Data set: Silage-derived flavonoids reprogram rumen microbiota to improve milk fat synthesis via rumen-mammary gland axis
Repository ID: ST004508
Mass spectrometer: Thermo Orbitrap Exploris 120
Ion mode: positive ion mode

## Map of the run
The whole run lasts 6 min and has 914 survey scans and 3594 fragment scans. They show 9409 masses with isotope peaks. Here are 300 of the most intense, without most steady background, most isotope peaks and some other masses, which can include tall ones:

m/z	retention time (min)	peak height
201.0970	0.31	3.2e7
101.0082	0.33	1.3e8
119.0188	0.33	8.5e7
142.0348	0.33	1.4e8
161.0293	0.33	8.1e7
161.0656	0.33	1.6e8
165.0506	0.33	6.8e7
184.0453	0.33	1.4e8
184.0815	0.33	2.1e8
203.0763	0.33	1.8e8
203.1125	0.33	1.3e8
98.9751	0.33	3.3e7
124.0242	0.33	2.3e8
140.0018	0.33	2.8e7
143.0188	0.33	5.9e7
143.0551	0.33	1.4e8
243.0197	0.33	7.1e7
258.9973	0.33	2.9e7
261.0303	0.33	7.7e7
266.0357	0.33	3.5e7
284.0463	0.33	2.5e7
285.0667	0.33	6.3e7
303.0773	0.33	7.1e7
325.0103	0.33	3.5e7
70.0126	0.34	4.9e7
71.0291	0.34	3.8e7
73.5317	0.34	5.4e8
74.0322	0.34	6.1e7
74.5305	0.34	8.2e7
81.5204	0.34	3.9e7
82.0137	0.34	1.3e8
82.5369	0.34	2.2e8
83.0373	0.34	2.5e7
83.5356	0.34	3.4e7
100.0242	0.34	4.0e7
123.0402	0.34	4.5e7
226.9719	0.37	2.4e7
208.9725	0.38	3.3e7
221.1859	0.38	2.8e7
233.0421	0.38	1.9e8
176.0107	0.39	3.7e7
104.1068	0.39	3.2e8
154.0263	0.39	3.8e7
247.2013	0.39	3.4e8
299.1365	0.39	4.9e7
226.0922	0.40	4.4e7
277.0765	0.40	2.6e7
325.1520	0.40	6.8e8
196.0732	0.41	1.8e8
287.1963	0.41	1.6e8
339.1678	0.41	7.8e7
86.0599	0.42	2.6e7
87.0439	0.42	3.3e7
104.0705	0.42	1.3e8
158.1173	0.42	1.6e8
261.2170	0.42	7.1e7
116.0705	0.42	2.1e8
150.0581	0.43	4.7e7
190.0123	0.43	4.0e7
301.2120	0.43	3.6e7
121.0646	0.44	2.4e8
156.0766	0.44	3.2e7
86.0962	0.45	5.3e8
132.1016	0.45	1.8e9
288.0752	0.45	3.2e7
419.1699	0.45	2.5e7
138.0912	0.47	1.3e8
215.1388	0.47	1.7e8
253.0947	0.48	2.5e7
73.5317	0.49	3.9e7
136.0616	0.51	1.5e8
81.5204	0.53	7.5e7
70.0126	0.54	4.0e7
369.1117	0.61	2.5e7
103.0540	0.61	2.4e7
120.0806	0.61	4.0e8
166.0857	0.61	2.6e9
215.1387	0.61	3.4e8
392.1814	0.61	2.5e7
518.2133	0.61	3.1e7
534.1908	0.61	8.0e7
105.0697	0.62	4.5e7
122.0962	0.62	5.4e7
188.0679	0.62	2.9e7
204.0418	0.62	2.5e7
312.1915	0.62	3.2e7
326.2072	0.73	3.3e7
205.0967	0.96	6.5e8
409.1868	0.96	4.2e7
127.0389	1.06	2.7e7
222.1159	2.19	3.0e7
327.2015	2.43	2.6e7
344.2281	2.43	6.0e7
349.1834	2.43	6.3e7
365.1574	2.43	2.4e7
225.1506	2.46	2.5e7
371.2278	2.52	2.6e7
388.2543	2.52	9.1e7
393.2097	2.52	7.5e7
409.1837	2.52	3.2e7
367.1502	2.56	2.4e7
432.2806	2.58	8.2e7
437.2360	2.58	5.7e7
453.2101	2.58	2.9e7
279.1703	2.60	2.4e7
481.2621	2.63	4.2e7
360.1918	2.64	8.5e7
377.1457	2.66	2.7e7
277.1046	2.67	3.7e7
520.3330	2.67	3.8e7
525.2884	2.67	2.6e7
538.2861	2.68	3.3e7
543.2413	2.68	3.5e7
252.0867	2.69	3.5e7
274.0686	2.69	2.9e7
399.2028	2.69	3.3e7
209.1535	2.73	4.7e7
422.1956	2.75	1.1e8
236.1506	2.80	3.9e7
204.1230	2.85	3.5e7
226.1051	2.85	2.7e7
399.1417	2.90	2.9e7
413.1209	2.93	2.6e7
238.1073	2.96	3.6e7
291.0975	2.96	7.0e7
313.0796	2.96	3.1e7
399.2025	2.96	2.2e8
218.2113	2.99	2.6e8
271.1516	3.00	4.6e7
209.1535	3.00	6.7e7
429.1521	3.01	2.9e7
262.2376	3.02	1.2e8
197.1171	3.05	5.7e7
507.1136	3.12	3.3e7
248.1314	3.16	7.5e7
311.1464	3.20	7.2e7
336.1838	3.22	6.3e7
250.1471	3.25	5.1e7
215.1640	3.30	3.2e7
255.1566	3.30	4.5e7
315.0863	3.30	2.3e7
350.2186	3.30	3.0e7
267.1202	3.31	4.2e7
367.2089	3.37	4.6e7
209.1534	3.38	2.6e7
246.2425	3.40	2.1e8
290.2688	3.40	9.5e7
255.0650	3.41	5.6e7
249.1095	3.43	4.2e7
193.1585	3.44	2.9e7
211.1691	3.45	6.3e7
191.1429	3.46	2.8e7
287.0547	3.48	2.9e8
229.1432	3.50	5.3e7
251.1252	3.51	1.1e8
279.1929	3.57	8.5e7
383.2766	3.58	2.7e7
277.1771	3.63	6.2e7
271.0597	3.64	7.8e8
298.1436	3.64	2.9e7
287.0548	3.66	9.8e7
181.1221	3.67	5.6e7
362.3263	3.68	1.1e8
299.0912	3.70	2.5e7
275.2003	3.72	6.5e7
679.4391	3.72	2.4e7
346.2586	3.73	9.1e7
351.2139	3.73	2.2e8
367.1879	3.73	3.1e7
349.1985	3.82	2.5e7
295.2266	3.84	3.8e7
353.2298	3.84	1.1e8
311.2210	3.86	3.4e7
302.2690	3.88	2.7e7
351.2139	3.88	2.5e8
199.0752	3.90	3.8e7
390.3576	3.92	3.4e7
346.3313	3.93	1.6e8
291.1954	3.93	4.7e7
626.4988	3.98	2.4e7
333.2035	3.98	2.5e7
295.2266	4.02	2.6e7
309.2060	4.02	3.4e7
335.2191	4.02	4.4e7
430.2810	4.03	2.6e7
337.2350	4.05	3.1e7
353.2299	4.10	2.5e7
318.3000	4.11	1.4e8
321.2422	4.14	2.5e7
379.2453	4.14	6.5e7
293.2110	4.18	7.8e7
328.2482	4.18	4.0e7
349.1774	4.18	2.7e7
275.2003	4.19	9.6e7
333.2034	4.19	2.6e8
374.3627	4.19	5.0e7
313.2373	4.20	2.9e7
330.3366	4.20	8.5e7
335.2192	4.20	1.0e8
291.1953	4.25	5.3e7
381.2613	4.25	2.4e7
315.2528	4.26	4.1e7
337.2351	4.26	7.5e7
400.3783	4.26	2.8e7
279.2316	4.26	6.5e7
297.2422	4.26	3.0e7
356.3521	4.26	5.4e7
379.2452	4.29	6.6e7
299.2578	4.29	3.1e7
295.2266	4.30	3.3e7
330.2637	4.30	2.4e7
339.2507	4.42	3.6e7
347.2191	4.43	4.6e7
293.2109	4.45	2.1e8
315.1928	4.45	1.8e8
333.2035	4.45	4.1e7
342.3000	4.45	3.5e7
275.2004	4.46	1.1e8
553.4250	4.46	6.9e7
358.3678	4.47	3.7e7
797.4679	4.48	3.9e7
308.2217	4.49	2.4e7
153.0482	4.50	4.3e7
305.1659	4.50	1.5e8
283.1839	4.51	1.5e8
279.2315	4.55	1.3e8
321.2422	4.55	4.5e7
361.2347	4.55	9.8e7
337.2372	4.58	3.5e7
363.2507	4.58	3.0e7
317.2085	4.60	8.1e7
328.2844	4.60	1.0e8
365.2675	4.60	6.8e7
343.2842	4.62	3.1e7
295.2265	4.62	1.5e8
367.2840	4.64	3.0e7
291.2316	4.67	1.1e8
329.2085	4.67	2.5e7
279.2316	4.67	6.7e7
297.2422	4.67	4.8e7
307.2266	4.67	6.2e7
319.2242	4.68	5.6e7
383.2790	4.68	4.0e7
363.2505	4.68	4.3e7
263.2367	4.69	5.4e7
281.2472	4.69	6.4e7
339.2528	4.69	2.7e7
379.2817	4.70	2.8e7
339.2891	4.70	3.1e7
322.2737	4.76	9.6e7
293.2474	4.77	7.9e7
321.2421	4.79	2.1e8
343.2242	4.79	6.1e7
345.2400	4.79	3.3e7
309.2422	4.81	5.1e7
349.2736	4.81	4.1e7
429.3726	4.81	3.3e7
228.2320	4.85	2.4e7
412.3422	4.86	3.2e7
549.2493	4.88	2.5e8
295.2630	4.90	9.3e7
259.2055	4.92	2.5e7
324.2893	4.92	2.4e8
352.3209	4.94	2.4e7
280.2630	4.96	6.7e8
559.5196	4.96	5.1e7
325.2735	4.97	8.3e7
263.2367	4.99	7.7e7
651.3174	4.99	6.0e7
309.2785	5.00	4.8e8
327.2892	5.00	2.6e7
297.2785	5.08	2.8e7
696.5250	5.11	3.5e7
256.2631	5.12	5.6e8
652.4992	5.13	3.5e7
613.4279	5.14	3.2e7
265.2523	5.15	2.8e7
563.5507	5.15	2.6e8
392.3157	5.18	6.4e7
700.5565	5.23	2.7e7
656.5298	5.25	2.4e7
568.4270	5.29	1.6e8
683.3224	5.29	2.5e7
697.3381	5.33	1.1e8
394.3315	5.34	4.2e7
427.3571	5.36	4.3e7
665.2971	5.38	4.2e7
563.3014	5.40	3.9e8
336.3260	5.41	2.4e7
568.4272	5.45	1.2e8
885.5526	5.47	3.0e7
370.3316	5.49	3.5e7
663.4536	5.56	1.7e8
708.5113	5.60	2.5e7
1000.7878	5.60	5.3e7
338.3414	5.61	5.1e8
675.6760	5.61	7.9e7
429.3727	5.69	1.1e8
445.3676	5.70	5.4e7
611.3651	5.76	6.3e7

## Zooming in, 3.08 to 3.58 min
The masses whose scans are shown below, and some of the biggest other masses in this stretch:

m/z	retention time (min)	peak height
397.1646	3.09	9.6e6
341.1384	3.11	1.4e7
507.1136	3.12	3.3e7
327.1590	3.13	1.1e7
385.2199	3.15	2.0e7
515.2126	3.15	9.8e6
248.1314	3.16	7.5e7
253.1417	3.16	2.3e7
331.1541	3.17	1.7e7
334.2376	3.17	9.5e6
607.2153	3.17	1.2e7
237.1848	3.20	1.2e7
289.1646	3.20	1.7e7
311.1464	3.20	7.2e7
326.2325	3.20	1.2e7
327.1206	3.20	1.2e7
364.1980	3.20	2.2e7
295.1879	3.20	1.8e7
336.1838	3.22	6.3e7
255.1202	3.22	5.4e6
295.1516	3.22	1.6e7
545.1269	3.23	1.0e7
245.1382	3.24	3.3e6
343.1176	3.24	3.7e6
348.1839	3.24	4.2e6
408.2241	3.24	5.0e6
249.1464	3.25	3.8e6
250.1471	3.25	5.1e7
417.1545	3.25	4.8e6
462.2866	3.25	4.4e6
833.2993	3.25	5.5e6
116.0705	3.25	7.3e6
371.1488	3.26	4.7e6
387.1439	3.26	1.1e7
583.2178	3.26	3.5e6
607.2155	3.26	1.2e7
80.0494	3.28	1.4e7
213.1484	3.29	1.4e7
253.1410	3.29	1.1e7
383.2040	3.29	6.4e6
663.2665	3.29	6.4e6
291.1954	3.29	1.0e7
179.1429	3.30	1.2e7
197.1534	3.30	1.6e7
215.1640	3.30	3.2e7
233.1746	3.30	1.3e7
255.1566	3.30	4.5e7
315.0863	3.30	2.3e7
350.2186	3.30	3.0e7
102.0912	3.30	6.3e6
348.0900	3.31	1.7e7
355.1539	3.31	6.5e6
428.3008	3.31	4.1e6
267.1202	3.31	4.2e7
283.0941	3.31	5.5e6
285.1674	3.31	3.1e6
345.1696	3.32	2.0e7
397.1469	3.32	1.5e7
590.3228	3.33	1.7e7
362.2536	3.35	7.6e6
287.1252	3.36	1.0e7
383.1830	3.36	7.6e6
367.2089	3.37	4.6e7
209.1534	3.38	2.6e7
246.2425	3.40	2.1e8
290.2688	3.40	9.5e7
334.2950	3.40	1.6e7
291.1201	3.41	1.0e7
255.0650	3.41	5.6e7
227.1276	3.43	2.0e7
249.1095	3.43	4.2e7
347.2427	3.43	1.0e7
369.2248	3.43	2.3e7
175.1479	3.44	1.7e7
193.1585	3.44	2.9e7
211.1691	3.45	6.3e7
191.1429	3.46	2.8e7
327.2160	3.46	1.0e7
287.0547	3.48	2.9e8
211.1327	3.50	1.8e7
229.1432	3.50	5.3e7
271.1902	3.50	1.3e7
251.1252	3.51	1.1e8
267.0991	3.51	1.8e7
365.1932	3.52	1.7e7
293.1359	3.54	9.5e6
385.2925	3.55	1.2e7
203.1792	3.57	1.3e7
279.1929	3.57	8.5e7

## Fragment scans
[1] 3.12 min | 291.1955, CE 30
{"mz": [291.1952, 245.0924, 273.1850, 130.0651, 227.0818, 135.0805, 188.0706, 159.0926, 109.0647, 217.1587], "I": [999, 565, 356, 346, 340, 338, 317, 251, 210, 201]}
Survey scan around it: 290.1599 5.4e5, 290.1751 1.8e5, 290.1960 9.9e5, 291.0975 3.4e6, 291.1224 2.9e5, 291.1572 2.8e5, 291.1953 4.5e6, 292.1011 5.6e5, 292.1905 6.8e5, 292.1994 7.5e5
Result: Composition C18H27O3+; not identified further. This scan alone may not settle the call. The spectrum may be mixed.
Assigned peaks:
  109.0647 C7H9O+
  135.0805 C9H11O+
  217.1587 C15H21O+ (loss of C3H6O2)
  273.1850 C18H25O2+ (loss of H2O)
  291.1952 C18H27O3+ (precursor)

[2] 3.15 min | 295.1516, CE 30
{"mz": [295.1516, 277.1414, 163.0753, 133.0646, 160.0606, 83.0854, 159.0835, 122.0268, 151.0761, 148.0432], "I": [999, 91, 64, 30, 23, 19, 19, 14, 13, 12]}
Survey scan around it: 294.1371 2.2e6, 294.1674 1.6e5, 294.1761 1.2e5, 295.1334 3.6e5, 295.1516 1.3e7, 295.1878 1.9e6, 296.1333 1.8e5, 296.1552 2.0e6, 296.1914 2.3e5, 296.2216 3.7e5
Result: Composition C14H24NaO5+; not identified further. This ion alone may not settle the call.
Assigned peaks:
  83.0854 C6H11+
  133.0646 C9H9O+
  151.0761 C9H11O2+
  277.1414 C14H22NaO4+ (loss of H2O)
  295.1516 C14H24NaO5+ (precursor)

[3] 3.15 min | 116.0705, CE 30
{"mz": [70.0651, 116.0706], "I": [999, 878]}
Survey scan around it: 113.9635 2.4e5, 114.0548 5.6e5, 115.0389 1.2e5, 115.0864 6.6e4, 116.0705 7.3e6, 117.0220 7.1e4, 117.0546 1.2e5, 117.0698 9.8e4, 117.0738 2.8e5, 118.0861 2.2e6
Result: Proline, O=C(O)C1CCCN1; C5H9NO2, [M+H]+. No standard was run. Likely class: Carboxylic acids and derivatives.
Assigned peaks:
  70.0651 C4H8N+ pyrrolinium (proline/pyrrolidine immonium)
  116.0706 C5H10NO2+ (precursor)
Ranked candidates for C5H9NO2 [M+H]+:
  Proline, O=C(O)C1CCCN1, p=0.92
  other, p=0.08

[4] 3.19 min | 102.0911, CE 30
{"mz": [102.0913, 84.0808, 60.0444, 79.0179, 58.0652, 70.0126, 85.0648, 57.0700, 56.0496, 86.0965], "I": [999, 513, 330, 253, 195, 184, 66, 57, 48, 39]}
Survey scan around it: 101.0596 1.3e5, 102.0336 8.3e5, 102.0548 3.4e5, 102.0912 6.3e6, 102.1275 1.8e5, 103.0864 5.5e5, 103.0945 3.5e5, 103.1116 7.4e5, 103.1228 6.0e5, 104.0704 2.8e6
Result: Composition C5H12NO+; not identified further.
Assigned peaks:
  56.0496 C3H6N+ (loss of C2H6O)
  57.0700 C4H9+ (loss of CH3NO)
  58.0652 C3H8N+ (loss of C2H4O)
  60.0444 C2H6NO+ (loss of C3H6)
  84.0808 C5H10N+ (loss of H2O)
  85.0648 C5H9O+ (loss of NH3)
  102.0913 C5H12NO+ (precursor)

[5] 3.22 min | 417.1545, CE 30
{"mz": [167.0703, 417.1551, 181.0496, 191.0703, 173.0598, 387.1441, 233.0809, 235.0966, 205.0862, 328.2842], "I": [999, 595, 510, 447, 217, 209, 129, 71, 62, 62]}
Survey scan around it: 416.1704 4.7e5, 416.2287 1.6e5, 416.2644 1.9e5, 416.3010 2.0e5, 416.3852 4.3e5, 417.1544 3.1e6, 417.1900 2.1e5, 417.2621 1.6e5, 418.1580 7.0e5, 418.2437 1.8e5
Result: Composition C22H25O8+; not identified further. Likely class: Furanoid lignans.
Assigned peaks:
  167.0703 C9H11O3+
  173.0598 C11H9O2+
  181.0496 C9H9O4+
  191.0703 C11H11O3+
  205.0862 C12H13O3+
  233.0809 C13H13O4+
  235.0966 C13H15O4+
  387.1441 C21H23O7+ (loss of CH2O)
  417.1551 C22H25O8+ (precursor)

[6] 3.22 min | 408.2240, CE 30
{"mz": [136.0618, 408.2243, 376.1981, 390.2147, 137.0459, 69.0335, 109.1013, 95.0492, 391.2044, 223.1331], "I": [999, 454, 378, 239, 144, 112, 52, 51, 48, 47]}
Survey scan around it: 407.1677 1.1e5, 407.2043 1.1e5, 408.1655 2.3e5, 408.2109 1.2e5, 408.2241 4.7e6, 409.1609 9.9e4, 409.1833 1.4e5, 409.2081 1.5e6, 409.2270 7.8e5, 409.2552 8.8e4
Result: Tentative composition C19H30N5O5+.
Assigned peaks:
  69.0335 C4H5O+
  95.0492 C6H7O+
  109.1013 C8H13+
  136.0618 C5H6N5+
  137.0459 C5H5N4O+
  223.1331 C13H19O3+
  376.1981 C18H26N5O4+ (loss of CH4O)
  390.2147 C19H28N5O4+ (loss of H2O)
  408.2243 C19H30N5O5+ (precursor)

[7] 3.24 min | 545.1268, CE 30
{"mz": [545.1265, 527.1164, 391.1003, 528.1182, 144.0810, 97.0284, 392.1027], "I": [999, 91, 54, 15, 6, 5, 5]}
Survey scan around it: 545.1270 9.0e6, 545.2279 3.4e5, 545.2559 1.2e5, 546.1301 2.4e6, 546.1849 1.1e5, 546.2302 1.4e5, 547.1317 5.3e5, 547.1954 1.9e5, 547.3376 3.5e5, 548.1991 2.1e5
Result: Ion C24H26NaO13+, likely [M+Na]+ of C24H26O13; structure open.
Assigned peaks:
  97.0284 C5H5O2+
  391.1003 C17H20NaO9+
  527.1164 C24H24NaO12+ (loss of H2O)
  545.1265 C24H26NaO13+ (precursor)
Ranked candidates for C24H26O13 [M+Na]+:
  O=C(OCC1(O)COC(OC2C(Oc3ccc(O)c(C(=O)O)c3)OCC(O)C2O)C1O)c1ccccc1 (in silico), p=0.14
  other, p=0.86

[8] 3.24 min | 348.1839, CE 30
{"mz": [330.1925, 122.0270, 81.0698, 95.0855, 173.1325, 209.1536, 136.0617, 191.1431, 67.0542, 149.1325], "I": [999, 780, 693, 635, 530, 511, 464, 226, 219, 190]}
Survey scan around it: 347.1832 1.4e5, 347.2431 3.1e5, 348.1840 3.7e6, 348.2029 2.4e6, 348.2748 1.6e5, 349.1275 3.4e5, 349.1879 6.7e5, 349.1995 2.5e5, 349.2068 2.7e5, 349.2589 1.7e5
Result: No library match. No confident formula. Small ions: 173.1325 C13H17+, 149.1325 C11H17+, 136.0617 C5H6N5+, 95.0855 C7H11+, 81.0698 C6H9+, 67.0542 C5H7+.

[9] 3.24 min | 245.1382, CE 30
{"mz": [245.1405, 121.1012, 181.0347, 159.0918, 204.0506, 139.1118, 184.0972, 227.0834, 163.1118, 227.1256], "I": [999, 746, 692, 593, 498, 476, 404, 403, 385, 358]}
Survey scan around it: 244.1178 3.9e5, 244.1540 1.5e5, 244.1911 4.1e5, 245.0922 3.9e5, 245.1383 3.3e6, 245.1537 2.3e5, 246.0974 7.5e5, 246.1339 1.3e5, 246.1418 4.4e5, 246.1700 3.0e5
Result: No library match. No confident formula. Small ions: 159.0918 C10H11N2+, 139.1118 C9H15O+, 121.1012 C9H13+.

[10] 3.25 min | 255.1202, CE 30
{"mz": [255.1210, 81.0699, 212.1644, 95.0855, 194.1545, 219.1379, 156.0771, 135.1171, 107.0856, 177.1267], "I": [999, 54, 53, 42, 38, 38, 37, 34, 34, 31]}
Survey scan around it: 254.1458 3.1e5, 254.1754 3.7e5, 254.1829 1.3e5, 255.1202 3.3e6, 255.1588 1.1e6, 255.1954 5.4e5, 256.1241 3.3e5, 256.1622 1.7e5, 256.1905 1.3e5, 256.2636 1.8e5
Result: Tentative composition C11H20NaO5+. This ion alone may not settle the call.
Assigned peaks:
  81.0699 C6H9+
  95.0855 C7H11+
  107.0856 C8H11+
  135.1171 C10H15+
  255.1210 C11H20NaO5+ (precursor)

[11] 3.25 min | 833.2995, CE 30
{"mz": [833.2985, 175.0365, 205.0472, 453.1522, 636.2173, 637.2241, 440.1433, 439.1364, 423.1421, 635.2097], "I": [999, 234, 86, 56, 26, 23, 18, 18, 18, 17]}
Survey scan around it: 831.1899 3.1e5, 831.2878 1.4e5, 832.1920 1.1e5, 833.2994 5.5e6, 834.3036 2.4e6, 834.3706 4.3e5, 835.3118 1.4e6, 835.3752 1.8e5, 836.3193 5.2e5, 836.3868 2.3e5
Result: Ion C42H50NaO16+, likely [M+Na]+ of C42H50O16; structure open.
Assigned peaks:
  175.0365 C8H8NaO3+
  205.0472 C9H10NaO4+
  423.1421 C22H24NaO7+
  439.1364 C22H24NaO8+
  453.1522 C23H26NaO8+
  635.2097 C32H36NaO12+
  636.2173 C32H37NaO12+•
  637.2241 C32H38NaO12+
  833.2985 C42H50NaO16+ (precursor)
Ranked candidates for C42H50O16 [M+Na]+:
  COc1cc(C(O)C(CO)Oc2c(OC)cc(C3OCC4C(c5cc(OC)c(OC(CO)C(O)c6ccc(O)c(OC)c6)c(OC)c5)OCC34)cc2OC)ccc1O, p=0.22
  COc1cc(C(O)C(CO)Oc2ccc(C(O)C(CO)Oc3c(OC)cc(C4OCC5C(c6cc(OC)c(O)c(OC)c6)OCC45)cc3OC)cc2OC)ccc1O, p=0.06
  COc1cc(C(O)C(CO)Oc2c(OC)cc(C(O)C(CO)Oc3c(OC)cc(C4Oc5c(OC)cc(C=CCO)cc5C4CO)cc3OC)cc2OC)ccc1O, p=0.05
  COc1cc(C(O)C(CO)Oc2c(OC)cc(C3OCC4C(c5cc(OC)c(OC(CO)C(O)c6cccc(O)c6OC)c(OC)c5)OCC34)cc2OC)ccc1O, p=0.04
  other, p=0.63

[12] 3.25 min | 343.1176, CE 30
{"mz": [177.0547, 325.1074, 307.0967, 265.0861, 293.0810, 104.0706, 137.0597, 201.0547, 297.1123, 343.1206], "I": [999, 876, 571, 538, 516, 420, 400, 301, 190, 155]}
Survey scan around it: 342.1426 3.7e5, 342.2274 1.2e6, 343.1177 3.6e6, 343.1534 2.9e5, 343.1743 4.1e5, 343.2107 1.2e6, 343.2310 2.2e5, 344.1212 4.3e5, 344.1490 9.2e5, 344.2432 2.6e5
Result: Tentatively Decarboxylated 8,5'-diferulic acid, COc1cc(C=Cc2cc(C=CC(=O)O)cc(OC)c2O)ccc1O or a related isomer (C19H18O6, [M+H]+).
Assigned peaks:
  137.0597 C8H9O2+
  177.0547 C10H9O3+
  201.0547 C12H9O3+
  265.0861 C17H13O3+ (loss of C2H6O3)
  293.0810 C18H13O4+
  297.1123 C18H17O4+ (loss of CH2O2)
  307.0967 C19H15O4+ (loss of 2 H2O)
  325.1074 C19H17O5+ (loss of H2O)
  343.1206 C19H19O6+ (precursor)
Ranked candidates for C19H18O6 [M+H]+:
  Decarboxylated 8,5'-diferulic acid, COc1cc(C=Cc2cc(C=CC(=O)O)cc(OC)c2O)ccc1O, p=0.08
  COc1cc(C=Cc2cc(O)c(OC)cc2C=CC(=O)O)ccc1O, p=0.08
  other, p=0.84

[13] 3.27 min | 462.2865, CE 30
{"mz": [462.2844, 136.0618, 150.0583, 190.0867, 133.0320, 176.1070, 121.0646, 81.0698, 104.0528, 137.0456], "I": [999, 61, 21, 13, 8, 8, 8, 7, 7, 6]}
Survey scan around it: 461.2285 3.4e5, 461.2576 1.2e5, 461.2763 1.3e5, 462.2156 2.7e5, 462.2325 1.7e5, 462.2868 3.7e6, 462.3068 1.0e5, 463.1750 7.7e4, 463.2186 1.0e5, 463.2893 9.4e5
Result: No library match. No confident formula. Small ions: 137.0456 C5H5N4O+, 136.0618 C5H6N5+, 121.0646 C8H9O+, 81.0698 C6H9+.

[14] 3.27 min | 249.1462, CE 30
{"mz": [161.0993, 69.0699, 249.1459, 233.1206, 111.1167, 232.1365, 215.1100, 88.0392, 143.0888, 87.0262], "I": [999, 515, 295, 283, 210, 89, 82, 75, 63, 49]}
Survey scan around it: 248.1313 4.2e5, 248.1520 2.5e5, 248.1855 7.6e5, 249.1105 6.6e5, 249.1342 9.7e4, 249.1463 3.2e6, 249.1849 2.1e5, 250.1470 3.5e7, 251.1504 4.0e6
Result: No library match. No confident formula. Small ions: 111.1167 C8H15+, 88.0392 C3H6NO2+, 69.0699 C5H9+.

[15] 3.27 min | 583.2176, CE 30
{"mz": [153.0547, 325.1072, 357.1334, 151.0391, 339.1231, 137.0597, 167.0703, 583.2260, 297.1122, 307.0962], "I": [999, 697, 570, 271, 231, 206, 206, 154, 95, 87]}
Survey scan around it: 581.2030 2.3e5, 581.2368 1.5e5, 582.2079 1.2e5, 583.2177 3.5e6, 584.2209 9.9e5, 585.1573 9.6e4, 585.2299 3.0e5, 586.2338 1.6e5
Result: Tentative composition C31H35O11+.
Assigned peaks:
  137.0597 C8H9O2+
  151.0391 C8H7O3+
  153.0547 C8H9O3+
  167.0703 C9H11O3+
  297.1122 C18H17O4+
  307.0962 C19H15O4+
  325.1072 C19H17O5+
  339.1231 C20H19O5+
  357.1334 C20H21O6+

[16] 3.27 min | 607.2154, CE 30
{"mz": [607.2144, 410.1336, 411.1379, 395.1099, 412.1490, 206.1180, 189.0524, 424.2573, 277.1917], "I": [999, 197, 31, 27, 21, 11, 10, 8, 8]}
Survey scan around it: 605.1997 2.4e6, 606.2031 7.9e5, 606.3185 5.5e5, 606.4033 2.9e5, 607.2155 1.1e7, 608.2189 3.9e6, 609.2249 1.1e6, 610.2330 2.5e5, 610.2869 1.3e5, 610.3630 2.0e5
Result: Ion C31H36NaO11+, likely [M+Na]+ of C31H36O11; structure open. Likely class: Furanoid lignans.
Assigned peaks:
  189.0524 C9H10NaO3+
  395.1099 C20H20NaO7+
  410.1336 C21H23NaO7+•
  412.1490 C21H25NaO7+•
  607.2144 C31H36NaO11+ (precursor)
Ranked candidates for C31H36O11 [M+Na]+:
  buddlenol B, COc1cc(C(O)C(CO)Oc2c(OC)cc(C3Oc4c(OC)cc(C=CCO)cc4C3CO)cc2OC)ccc1O, p=0.25
  Hedyotol C, COc1cc(C(O)C(CO)Oc2c(OC)cc(C3OCC4C(c5ccc(O)c(OC)c5)OCC34)cc2OC)ccc1O, p=0.23
  other, p=0.52

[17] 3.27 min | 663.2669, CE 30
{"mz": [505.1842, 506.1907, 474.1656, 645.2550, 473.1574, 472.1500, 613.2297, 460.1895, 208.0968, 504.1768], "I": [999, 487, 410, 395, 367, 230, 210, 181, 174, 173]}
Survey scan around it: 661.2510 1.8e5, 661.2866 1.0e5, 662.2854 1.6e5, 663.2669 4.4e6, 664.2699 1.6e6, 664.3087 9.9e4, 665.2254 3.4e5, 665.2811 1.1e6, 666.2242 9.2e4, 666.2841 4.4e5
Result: Tentative composition C34H39N4O10+.
Assigned peaks:
  208.0968 C11H14NO3+
  460.1895 C31H26NO3+
  472.1500 C26H22N3O6+
  474.1656 C26H24N3O6+
  504.1768 C27H26N3O7+
  506.1907 C27H28N3O7+
  613.2297 C33H33N4O8+
  645.2550 C34H37N4O9+ (loss of H2O)

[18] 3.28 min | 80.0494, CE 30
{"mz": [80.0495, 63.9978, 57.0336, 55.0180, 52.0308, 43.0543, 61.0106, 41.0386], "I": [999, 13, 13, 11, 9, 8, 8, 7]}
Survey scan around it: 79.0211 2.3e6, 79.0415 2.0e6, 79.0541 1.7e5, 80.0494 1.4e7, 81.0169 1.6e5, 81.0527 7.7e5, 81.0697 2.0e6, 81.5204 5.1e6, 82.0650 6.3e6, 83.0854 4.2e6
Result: Tentative composition C5H6N+.

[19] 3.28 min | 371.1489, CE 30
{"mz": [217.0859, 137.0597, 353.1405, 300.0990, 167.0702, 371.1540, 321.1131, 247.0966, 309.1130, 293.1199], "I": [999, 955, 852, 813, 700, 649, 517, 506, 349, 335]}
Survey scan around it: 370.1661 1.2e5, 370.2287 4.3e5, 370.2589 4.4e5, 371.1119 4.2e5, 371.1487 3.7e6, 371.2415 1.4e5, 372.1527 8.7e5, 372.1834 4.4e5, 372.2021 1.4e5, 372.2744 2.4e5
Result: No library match. No confident formula.

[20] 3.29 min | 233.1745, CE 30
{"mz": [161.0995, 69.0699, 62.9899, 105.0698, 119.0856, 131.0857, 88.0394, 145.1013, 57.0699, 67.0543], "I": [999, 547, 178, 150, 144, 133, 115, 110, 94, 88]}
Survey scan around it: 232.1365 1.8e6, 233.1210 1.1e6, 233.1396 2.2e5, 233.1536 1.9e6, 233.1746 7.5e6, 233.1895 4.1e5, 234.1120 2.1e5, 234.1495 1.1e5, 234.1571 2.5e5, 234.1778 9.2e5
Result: Composition C12H25O4+; not identified further. This ion alone may not settle the call.

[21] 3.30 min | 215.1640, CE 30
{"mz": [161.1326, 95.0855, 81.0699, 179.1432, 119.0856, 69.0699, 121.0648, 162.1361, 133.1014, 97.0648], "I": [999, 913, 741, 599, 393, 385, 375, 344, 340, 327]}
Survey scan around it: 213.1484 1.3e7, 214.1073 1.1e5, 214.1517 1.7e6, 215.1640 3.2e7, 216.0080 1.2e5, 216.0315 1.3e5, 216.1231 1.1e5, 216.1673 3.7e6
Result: Ion C12H23O3+, likely [M+H]+ of C12H22O3; structure open.
Assigned peaks:
  69.0699 C5H9+
  81.0699 C6H9+
  95.0855 C7H11+
  97.0648 C6H9O+
  119.0856 C9H11+
  133.1014 C10H13+
  161.1326 C12H17+ (loss of 3 H2O)
  179.1432 C12H19O+ (loss of 2 H2O)

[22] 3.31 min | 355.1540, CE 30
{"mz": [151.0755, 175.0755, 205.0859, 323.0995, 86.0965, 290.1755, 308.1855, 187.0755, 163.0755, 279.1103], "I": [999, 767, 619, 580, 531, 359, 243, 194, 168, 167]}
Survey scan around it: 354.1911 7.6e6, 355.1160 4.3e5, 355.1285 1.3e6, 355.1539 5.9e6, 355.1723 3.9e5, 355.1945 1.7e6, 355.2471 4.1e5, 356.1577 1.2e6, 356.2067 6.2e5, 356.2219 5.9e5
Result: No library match. No confident formula. Small ions: 86.0965 C5H12N+.

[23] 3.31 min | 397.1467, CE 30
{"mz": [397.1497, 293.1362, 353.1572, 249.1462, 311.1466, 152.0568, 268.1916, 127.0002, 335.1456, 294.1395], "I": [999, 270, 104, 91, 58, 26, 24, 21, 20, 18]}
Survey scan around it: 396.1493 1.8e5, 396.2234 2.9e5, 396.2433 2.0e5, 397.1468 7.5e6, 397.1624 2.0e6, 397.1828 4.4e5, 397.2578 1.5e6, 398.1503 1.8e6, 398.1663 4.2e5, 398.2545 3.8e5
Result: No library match. Tentative formulas, best first: C17H26NaO9+ 0.33. Losses from the precursor: CO2 to 353.1572, C3H2O3 to 311.1466.

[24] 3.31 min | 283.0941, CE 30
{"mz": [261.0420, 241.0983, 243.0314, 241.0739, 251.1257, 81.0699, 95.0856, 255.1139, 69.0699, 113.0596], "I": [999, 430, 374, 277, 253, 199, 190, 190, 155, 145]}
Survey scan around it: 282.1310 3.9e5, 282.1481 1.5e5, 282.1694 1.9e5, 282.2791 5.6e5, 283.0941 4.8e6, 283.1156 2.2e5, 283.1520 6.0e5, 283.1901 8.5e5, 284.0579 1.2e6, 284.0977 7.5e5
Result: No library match. No confident formula. Small ions: 113.0596 C6H9O2+, 95.0856 C7H11+, 81.0699 C6H9+, 69.0699 C5H9+.

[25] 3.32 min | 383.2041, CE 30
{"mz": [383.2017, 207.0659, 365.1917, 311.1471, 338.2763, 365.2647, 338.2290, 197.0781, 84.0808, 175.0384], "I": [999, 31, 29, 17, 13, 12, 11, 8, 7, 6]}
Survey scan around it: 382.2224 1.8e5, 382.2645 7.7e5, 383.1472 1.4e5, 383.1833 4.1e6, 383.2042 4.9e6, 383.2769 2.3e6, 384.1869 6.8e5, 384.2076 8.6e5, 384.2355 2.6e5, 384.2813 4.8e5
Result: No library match. No confident formula. Small ions: 84.0808 C5H10N+. The spectrum may be mixed.

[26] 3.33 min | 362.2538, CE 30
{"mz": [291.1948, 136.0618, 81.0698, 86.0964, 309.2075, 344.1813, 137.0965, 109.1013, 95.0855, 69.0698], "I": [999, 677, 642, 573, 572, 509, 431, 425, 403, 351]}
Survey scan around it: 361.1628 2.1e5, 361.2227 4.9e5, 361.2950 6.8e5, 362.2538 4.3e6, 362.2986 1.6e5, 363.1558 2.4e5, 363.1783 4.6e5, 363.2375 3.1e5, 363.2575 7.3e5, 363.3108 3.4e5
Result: Composition C18H36NO6+; not identified further.
Assigned peaks:
  69.0698 C5H9+
  81.0698 C6H9+
  95.0855 C7H11+
  109.1013 C8H13+
  137.0965 C9H13O+
  291.1948 C18H27O3+

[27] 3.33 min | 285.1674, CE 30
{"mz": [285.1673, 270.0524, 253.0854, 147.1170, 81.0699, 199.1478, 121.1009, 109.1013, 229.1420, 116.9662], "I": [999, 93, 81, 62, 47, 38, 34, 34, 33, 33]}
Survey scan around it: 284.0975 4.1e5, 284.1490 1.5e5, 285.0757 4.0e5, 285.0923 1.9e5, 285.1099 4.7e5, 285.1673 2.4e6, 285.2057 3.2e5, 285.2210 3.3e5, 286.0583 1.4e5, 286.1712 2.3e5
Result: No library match. No confident formula. Small ions: 147.1170 C11H15+, 121.1009 C9H13+, 109.1013 C8H13+, 81.0699 C6H9+.

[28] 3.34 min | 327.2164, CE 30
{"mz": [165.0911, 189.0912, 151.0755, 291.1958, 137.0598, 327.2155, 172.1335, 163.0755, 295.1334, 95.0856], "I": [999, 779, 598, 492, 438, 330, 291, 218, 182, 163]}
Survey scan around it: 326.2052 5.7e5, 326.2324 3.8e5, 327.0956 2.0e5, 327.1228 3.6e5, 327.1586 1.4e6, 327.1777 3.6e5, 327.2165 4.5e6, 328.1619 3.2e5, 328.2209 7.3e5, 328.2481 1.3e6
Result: Tentative composition C18H31O5+.
Assigned peaks:
  95.0856 C7H11+
  137.0598 C8H9O2+
  151.0755 C9H11O2+
  163.0755 C10H11O2+
  165.0911 C10H13O2+
  291.1958 C18H27O3+ (loss of 2 H2O)
  327.2155 C18H31O5+ (precursor)

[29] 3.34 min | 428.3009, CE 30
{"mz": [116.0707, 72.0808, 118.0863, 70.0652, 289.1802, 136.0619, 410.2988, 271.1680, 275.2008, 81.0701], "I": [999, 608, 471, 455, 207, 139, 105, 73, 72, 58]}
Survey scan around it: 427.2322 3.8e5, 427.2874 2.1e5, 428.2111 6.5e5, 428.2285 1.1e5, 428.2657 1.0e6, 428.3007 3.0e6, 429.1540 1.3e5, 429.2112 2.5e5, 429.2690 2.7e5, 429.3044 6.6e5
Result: Tentative composition C23H42NO6+.
Assigned peaks:
  70.0652 C4H8N+
  72.0808 C4H10N+
  81.0701 C6H9+
  116.0707 C5H10NO2+
  118.0863 C5H12NO2+

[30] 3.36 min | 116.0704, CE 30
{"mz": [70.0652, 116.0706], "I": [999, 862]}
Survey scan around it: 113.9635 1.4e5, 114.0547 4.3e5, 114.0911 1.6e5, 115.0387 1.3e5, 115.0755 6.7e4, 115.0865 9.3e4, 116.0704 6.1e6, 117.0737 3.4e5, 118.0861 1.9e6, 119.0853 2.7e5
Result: Proline, O=C(O)C1CCCN1; C5H9NO2, [M+H]+. No standard was run. Likely class: Carboxylic acids and derivatives.
Assigned peaks:
  70.0652 C4H8N+ pyrrolinium (proline/pyrrolidine immonium)
  116.0706 C5H10NO2+ (precursor)
Ranked candidates for C5H9NO2 [M+H]+:
  Proline, O=C(O)C1CCCN1, p=0.92
  other, p=0.08

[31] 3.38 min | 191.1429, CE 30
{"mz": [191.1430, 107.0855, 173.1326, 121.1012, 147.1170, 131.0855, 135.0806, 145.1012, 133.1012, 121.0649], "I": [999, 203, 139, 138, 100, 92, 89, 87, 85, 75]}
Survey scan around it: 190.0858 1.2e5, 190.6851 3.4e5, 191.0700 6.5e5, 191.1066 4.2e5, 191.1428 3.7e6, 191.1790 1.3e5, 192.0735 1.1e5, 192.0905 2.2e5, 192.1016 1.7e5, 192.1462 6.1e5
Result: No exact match. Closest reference: Dihydrojasmonic Acid, CCCCCC1C(=O)CCC1CC(=O)O ([M+H-2H2O]+ 177.1274), shifted by +14.0157 (+CH2). Ion formula C13H19O+. Most simply one more CH2 (methylated form or homolog), position undetermined. The formula is firmer than the structure.
Assigned peaks:
  107.0855 C8H11+ (loss of C5H8O)
  121.0649 C8H9O+ (loss of C5H10)
  121.1012 C9H13+ (loss of C4H6O)
  131.0855 C10H11+ (loss of C3H8O)
  133.1012 C10H13+ (loss of C3H6O)
  135.0806 C9H11O+ (loss of C4H8)
  145.1012 C11H13+ (loss of C2H6O)
  147.1170 C11H15+ (loss of C2H4O)
  173.1326 C13H17+ (loss of H2O)
  191.1430 C13H19O+ (precursor)

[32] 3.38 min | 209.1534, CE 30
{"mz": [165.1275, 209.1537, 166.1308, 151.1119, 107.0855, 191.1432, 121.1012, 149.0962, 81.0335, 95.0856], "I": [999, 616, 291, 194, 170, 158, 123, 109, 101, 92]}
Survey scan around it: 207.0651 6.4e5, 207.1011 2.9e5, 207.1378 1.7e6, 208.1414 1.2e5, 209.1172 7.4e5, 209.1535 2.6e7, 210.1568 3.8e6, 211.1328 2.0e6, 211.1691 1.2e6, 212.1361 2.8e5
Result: Composition C13H21O2+; not identified further.
Assigned peaks:
  81.0335 C5H5O+
  95.0856 C7H11+
  107.0855 C8H11+
  121.1012 C9H13+ (loss of C4H8O2)
  149.0962 C10H13O+ (loss of C3H8O)
  151.1119 C10H15O+ (loss of C3H6O)
  165.1275 C11H17O+ (loss of C2H4O)
  191.1432 C13H19O+ (loss of H2O)
  209.1537 C13H21O2+ (precursor)

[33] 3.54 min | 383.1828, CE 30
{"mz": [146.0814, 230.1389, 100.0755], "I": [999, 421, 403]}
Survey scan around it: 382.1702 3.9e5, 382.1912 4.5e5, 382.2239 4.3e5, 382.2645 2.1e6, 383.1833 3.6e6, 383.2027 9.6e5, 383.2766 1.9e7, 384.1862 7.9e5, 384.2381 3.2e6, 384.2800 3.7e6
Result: This mass peaks at the same time as that of scan 26, and the two masses fit one molecule, C18H32O6, as [M+NH4]+ there and [M+K]+ here. The ion is then C18H32KO6+.

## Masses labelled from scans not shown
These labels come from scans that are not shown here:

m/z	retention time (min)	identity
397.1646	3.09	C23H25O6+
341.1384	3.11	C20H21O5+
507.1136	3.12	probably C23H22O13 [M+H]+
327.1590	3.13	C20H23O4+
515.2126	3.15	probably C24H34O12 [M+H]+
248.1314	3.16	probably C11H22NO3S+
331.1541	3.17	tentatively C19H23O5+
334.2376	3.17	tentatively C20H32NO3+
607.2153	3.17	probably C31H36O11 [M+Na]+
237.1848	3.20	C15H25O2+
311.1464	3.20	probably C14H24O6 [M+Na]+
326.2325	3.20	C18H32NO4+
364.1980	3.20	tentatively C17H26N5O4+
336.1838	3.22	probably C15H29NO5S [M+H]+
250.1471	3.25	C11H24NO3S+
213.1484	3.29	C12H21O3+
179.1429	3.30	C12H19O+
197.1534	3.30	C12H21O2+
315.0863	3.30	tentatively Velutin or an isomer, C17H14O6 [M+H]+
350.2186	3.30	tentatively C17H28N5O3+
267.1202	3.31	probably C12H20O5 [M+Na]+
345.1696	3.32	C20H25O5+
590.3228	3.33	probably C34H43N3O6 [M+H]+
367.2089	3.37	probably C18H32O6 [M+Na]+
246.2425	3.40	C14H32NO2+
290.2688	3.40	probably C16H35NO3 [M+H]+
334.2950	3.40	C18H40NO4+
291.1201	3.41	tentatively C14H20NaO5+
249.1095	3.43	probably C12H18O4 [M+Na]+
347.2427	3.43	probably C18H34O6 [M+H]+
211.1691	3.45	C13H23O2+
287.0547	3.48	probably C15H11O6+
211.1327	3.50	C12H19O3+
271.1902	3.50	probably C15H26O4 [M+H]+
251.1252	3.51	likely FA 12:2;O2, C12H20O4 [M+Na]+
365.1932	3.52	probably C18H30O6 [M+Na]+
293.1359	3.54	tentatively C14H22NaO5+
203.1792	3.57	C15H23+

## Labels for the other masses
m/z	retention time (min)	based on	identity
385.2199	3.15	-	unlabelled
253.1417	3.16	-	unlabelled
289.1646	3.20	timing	probably [M+H]+ of the molecule that gives 311.1464 (C14H24O6)
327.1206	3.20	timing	probably [M+K]+ of the molecule that gives 311.1464 (C14H24O6)
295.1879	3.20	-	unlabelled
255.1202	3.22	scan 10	tentatively C11H20NaO5+
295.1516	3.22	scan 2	probably C14H24NaO5+
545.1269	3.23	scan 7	probably C24H26O13 [M+Na]+
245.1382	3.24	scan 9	unlabelled
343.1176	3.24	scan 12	tentatively Decarboxylated 8,5'-diferulic acid or an isomer, C19H18O6 [M+H]+
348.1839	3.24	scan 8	unlabelled
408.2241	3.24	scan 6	tentatively C19H30N5O5+
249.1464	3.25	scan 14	unlabelled
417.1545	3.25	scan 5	C22H25O8+
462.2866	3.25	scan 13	unlabelled
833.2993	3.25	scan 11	probably C42H50O16 [M+Na]+
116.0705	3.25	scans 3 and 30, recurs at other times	Proline, C5H9NO2 [M+H]+ (perhaps background, or a peak's tail)
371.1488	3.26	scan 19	unlabelled
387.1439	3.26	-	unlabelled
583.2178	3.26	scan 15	tentatively C31H35O11+
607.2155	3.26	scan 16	probably C31H36O11 [M+Na]+
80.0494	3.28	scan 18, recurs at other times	tentatively C5H6N+ (perhaps background, or a peak's tail)
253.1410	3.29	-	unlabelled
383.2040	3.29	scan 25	unlabelled
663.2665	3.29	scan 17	tentatively C34H39N4O10+
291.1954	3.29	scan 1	probably C18H27O3+ (the spectrum may be mixed)
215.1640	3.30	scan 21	probably C12H22O3 [M+H]+
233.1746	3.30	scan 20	probably C12H25O4+
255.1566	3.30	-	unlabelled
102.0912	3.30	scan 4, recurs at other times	C5H12NO+ (perhaps background, or a peak's tail)
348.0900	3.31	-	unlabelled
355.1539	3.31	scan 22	unlabelled
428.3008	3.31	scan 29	tentatively C23H42NO6+
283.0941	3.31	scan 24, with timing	probably [M+K]+ of the molecule that gives 267.1202 (C12H20O5)
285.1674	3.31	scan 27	unlabelled
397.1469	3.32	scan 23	unlabelled
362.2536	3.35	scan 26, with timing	probably [M+NH4]+ of the molecule that gives 367.2089 (C18H32O6)
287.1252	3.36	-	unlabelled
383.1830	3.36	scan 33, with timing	probably [M+K]+ of the molecule that gives 367.2089 (C18H32O6)
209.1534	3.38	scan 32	C13H21O2+
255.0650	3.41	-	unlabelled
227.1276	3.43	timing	probably [M+H]+ of the molecule that gives 249.1095 (C12H18O4)
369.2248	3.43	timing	probably [M+Na]+ of the molecule that gives 347.2427 (C18H34O6)
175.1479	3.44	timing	probably [M+H-2H2O]+ of the molecule that gives 211.1691 (C13H22O2)
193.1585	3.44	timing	probably [M+H-H2O]+ of the molecule that gives 211.1691 (C13H22O2)
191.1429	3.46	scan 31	C13H19O+
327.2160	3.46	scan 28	tentatively C18H31O5+
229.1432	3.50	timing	probably [M+H]+ of the molecule that gives 251.1252 (likely FA 12:2;O2)
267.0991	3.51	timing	probably [M+K]+ of the molecule that gives 251.1252 (likely FA 12:2;O2)
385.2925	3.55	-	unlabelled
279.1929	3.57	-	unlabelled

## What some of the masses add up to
- At 3.20 min, 3 masses probably come from one molecule, C14H24O6: 311.1464 [M+Na]+, 289.1646 [M+H]+ and 327.1206 [M+K]+.
- At 3.31 min, 2 masses probably come from one molecule, C12H20O5: 267.1202 [M+Na]+ and 283.0941 [M+K]+.
- At 3.37 min, 3 masses probably come from one molecule, C18H32O6: 367.2089 [M+Na]+, 362.2536 [M+NH4]+ and 383.1830 [M+K]+.
- At 3.43 min, 2 masses probably come from one molecule, C12H18O4: 249.1095 [M+Na]+ and 227.1276 [M+H]+.
- At 3.43 min, 2 masses probably come from one molecule, C18H34O6: 347.2427 [M+H]+ and 369.2248 [M+Na]+.
- At 3.45 min, 3 masses probably come from one molecule, C13H22O2: 211.1691 [M+H]+, 193.1585 [M+H-H2O]+ and 175.1479 [M+H-2H2O]+.
- At 3.51 min, 3 masses probably come from one molecule, likely FA 12:2;O2 (C12H20O4): 251.1252 [M+Na]+, 229.1432 [M+H]+ and 267.0991 [M+K]+.